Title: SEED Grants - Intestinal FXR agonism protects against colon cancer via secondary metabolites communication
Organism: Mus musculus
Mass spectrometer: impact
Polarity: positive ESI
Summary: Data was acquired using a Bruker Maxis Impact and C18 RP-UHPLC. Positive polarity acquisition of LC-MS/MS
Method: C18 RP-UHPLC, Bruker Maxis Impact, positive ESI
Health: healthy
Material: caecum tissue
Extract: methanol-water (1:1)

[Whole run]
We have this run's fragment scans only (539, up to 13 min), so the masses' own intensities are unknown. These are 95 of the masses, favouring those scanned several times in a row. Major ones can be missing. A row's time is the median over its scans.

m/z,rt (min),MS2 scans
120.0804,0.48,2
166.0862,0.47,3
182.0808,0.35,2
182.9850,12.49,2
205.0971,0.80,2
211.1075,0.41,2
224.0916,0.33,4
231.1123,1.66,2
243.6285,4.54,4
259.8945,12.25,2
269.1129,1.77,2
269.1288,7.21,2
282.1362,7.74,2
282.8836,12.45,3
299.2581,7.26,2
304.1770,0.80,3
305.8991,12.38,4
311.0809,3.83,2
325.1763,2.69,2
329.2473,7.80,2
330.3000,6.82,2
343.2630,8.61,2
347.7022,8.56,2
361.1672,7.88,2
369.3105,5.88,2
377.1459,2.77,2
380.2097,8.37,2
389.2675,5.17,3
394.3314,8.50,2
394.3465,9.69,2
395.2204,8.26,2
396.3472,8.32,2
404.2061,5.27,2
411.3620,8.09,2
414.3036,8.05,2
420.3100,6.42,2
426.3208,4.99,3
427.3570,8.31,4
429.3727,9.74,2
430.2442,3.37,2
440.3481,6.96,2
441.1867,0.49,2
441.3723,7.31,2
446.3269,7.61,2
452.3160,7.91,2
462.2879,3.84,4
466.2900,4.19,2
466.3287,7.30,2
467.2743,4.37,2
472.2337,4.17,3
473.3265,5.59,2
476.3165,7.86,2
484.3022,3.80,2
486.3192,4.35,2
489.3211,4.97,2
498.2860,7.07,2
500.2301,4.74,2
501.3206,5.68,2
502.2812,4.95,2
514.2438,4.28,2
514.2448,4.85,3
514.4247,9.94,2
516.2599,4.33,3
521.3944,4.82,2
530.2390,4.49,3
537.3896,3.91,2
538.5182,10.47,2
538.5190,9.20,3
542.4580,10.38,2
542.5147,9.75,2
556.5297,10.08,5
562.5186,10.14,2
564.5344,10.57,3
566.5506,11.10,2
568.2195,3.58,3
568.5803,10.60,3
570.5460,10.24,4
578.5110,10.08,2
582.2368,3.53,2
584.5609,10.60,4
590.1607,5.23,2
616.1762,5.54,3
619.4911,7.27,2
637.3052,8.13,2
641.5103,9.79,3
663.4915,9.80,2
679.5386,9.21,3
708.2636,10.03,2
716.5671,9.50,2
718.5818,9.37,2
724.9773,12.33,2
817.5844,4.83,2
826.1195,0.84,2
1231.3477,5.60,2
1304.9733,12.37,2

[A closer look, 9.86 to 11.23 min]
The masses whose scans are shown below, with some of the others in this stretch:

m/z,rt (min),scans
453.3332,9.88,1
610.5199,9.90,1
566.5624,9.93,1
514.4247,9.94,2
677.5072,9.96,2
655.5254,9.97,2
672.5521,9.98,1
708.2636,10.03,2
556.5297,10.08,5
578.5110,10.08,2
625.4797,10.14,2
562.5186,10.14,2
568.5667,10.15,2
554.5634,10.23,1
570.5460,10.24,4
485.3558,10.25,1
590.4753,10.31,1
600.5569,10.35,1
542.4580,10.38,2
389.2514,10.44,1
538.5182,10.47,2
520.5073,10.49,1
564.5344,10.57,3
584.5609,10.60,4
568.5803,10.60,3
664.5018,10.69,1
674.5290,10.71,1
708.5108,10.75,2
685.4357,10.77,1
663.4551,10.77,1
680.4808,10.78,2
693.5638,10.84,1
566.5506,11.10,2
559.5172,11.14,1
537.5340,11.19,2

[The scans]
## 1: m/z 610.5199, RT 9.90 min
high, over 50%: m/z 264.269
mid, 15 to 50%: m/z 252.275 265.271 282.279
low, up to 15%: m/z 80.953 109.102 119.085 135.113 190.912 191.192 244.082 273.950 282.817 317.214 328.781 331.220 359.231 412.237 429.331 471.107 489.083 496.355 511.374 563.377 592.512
Best ion formula, uncertain: C40H68NO3+.

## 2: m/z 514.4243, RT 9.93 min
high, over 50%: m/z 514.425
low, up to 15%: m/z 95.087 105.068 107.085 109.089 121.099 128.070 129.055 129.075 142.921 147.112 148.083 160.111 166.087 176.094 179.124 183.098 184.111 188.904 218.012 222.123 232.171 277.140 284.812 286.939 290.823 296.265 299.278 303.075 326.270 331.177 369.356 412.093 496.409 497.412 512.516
Fragments with one fitting formula: 166.087 C9H12NO2+, 147.112 C6H15N2O2+, 129.055 C6H9O3+, 128.070 C6H10NO2+, 107.085 C8H11+.

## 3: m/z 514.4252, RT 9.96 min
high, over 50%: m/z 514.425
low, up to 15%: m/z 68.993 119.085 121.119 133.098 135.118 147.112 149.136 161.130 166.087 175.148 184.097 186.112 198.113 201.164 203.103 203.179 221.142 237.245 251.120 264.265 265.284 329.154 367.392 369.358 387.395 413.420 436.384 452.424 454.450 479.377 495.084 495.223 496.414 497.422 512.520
Losses from the precursor: H2O to 496.414. Best ion formula, uncertain: C33H56NO3+.

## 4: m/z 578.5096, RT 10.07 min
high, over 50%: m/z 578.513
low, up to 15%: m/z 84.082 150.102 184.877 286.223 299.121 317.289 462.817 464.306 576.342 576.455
The ion is C34H69NNaO4+. Another ion of the same compound would help confirm this.

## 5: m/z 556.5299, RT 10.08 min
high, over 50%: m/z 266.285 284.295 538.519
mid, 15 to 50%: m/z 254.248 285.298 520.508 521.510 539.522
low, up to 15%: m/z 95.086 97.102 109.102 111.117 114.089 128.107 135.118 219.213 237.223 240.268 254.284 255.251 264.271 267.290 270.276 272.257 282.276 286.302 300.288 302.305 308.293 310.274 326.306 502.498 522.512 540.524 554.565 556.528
Losses from the precursor: H2O to 538.519, 2 H2O to 520.508. Likely the lipid Cer 34:0;O3 (C34H69NO4, [M+H]+).

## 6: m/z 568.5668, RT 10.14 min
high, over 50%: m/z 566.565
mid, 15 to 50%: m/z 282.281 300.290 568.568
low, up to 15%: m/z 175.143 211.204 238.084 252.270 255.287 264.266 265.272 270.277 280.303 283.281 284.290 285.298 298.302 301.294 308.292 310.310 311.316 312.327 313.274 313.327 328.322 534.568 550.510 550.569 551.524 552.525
The ion is C36H74NO3+. A better scan would help confirm this.

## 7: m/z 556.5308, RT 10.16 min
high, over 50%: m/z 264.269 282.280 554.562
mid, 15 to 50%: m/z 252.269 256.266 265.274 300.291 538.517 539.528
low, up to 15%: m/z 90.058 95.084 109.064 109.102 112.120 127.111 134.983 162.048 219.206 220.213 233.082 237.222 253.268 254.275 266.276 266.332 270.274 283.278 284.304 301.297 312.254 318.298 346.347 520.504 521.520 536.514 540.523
Tentatively the lipid Cer 34:0;O3 (C34H69NO4, [M+H]+).

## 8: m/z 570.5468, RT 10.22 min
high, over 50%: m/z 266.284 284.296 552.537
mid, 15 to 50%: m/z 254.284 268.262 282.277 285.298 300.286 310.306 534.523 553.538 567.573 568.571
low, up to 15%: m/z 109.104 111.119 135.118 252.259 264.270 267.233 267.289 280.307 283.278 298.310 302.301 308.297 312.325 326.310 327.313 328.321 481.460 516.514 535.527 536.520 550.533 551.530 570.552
Losses from the precursor: H2O to 552.537. The ion is C35H72NO4+. A better scan would help confirm this.

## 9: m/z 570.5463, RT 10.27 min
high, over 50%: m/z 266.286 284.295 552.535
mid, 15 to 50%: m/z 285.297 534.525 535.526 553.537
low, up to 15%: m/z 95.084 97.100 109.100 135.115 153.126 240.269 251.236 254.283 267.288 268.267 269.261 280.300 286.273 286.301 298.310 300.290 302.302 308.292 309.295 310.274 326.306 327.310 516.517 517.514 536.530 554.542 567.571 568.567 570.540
Losses from the precursor: H2O to 552.535, 2 H2O to 534.525. Tentatively the lipid Cer 35:0;O3 (C35H71NO4, [M+H]+).

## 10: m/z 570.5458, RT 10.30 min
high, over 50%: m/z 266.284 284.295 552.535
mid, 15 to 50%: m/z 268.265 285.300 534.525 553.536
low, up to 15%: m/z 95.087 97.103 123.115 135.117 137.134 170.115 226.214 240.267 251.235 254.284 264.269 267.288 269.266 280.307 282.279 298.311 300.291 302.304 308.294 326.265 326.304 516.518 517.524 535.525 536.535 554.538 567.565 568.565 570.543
Losses from the precursor: H2O to 552.535, 2 H2O to 534.525. Tentatively the lipid Cer 35:0;O3 (C35H71NO4, [M+H]+).

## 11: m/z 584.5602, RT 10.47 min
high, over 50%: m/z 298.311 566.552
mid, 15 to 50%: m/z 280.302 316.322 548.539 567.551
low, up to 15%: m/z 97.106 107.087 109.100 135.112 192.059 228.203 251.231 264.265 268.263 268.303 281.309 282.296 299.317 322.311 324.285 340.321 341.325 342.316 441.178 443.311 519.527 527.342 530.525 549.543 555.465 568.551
Losses from the precursor: 2 H2O to 548.539. Best ion formula, uncertain: C36H74NO4+. A better scan would help confirm this.

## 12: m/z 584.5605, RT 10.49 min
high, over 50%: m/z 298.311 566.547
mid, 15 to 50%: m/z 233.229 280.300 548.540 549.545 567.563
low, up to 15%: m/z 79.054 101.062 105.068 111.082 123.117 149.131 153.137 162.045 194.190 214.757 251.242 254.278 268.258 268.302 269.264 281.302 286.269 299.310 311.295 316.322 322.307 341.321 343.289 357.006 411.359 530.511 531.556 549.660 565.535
Losses from the precursor: 2 H2O to 548.540. Best ion formula, uncertain: C36H74NO4+. A better scan would help confirm this.

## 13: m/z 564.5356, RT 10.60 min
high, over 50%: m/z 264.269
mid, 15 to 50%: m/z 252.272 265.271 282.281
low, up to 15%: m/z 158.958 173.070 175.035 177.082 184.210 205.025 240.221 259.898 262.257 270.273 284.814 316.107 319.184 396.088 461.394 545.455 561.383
Best ion formula, uncertain: C36H70NO3+. A better scan would help confirm this.

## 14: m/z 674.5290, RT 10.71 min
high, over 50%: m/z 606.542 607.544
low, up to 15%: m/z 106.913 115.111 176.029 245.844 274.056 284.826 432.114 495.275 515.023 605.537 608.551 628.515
Reads as inorganic or metal-containing ion.

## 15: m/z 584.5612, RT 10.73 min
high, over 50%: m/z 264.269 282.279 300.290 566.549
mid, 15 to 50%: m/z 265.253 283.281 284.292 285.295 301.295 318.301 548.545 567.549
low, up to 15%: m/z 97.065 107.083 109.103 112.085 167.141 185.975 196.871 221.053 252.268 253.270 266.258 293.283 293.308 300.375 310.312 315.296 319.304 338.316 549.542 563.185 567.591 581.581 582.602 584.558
Losses from the precursor: H2O to 566.549. Likely formula C36H73NO4 ([M+H]+, ion C36H74NO4+).

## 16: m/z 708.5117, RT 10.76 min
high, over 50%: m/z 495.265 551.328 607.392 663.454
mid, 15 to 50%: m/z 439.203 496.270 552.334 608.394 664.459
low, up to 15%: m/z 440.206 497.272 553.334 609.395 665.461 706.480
Losses from the precursor: C2H7N to 663.454. Tentative formulas, best first: C44H71NO4P+, score 0.09.

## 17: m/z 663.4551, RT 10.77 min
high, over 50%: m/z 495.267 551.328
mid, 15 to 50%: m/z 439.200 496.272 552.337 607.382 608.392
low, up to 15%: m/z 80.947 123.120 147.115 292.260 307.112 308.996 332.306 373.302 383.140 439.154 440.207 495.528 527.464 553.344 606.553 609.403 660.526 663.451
Likely Tris(2,4-di-tert-butylphenyl)phosphate, CC(C)(C)c1ccc(OP(=O)(Oc2ccc(C(C)(C)C)cc2C(C)(C)C)Oc2ccc(C(C)(C)C)cc2C(C)(C)C)c(C(C)(C)C)c1 (C42H63O4P, [M+H]+).
Chance of each structure for C42H63O4P [M+H]+: Tris(2,4-di-tert-butylphenyl)phosphate, CC(C)(C)c1ccc(OP(=O)(Oc2ccc(C(C)(C)C)cc2C(C)(C)C)Oc2ccc(C(C)(C)C)cc2C(C)(C)C)c(C(C)(C)C)c1 0.82 | other 0.18

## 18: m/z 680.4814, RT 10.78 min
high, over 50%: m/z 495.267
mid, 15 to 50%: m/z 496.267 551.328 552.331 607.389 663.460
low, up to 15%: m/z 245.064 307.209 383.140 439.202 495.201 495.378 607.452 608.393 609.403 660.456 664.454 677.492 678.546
Elutes with scan 17, and together they fit one molecule, C42H63O4P, as [M+H]+ there and [M+NH4]+ here. Likely Tris(2,4-di-tert-butylphenyl)phosphate, CC(C)(C)c1ccc(OP(=O)(Oc2ccc(C(C)(C)C)cc2C(C)(C)C)Oc2ccc(C(C)(C)C)cc2C(C)(C)C)c(C(C)(C)C)c1 (C42H63O4P, [M+NH4]+).
Chance of each structure for C42H63O4P [M+NH4]+: Tris(2,4-di-tert-butylphenyl)phosphate, CC(C)(C)c1ccc(OP(=O)(Oc2ccc(C(C)(C)C)cc2C(C)(C)C)Oc2ccc(C(C)(C)C)cc2C(C)(C)C)c(C(C)(C)C)c1 0.84 | other 0.16

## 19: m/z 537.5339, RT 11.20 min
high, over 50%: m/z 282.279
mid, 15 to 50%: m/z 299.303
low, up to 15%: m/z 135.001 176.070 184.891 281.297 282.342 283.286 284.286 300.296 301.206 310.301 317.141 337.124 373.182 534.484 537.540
Likely formula C34H68N2O2 ([M+H]+, ion C34H69N2O2+). A better scan would help confirm this.
Chance of each structure for C34H68N2O2 [M+H]+: N-[2-(hexadecanoylamino)ethyl]hexadecanamide, CCCCCCCCCCCCCCCC(=O)NCCNC(=O)CCCCCCCCCCCCCCC 0.45 | other 0.55

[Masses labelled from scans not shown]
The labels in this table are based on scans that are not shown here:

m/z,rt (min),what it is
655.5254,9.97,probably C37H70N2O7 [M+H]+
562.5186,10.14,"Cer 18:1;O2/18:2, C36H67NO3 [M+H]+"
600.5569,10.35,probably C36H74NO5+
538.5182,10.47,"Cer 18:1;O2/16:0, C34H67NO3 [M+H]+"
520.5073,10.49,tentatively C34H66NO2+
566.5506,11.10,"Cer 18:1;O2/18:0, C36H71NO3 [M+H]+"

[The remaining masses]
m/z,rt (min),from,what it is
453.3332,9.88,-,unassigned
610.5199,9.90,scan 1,tentatively C40H68NO3+
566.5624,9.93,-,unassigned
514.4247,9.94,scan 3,tentatively C33H56NO3+
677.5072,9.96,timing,probably [M+Na]+ of the molecule that gives 655.5254 (C37H70N2O7)
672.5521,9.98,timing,probably [M+NH4]+ of the molecule that gives 655.5254 (C37H70N2O7)
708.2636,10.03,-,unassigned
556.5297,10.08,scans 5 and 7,"likely Cer 34:0;O3, C34H69NO4 [M+H]+"
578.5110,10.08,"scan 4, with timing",probably [M+Na]+ of the molecule that gives 556.5297 (likely Cer 34:0;O3)
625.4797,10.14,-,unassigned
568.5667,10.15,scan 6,probably C36H74NO3+
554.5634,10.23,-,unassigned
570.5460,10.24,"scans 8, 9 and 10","tentatively Cer 35:0;O3, C35H71NO4 [M+H]+"
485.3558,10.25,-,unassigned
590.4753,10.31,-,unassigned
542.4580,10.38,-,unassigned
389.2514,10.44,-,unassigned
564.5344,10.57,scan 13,tentatively C36H70NO3+
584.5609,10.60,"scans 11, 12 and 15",probably C36H73NO4 [M+H]+
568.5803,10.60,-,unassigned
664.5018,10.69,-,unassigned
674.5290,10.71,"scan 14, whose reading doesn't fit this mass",unassigned
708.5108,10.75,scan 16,unassigned
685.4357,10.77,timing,"probably [M+Na]+ of the molecule that gives 663.4551 (likely Tris(2,4-di-tert-butylphenyl)phosphate), usually a lab contaminant"
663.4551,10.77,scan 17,"likely Tris(2,4-di-tert-butylphenyl)phosphate, C42H63O4P [M+H]+, usually a lab contaminant"
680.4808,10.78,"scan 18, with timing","probably [M+NH4]+ of the molecule that gives 663.4551 (likely Tris(2,4-di-tert-butylphenyl)phosphate), usually a lab contaminant"
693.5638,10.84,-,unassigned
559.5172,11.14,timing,probably [M+Na]+ of the molecule that gives 537.5340 (C34H68N2O2)
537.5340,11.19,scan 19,probably C34H68N2O2 [M+H]+

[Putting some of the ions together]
- At 9.97 min, 3 masses probably come from one molecule, C37H70N2O7: 655.5254 [M+H]+, 677.5072 [M+Na]+ and 672.5521 [M+NH4]+.
- At 10.08 min, 2 masses probably come from one molecule, likely Cer 34:0;O3 (C34H69NO4): 556.5297 [M+H]+ and 578.5110 [M+Na]+.
- At 10.77 min, 3 masses probably come from one molecule, likely Tris(2,4-di-tert-butylphenyl)phosphate (C42H63O4P), usually a lab contaminant: 663.4551 [M+H]+, 685.4357 [M+Na]+ and 680.4808 [M+NH4]+.
- At 11.19 min, 2 masses probably come from one molecule, C34H68N2O2: 537.5340 [M+H]+ and 559.5172 [M+Na]+.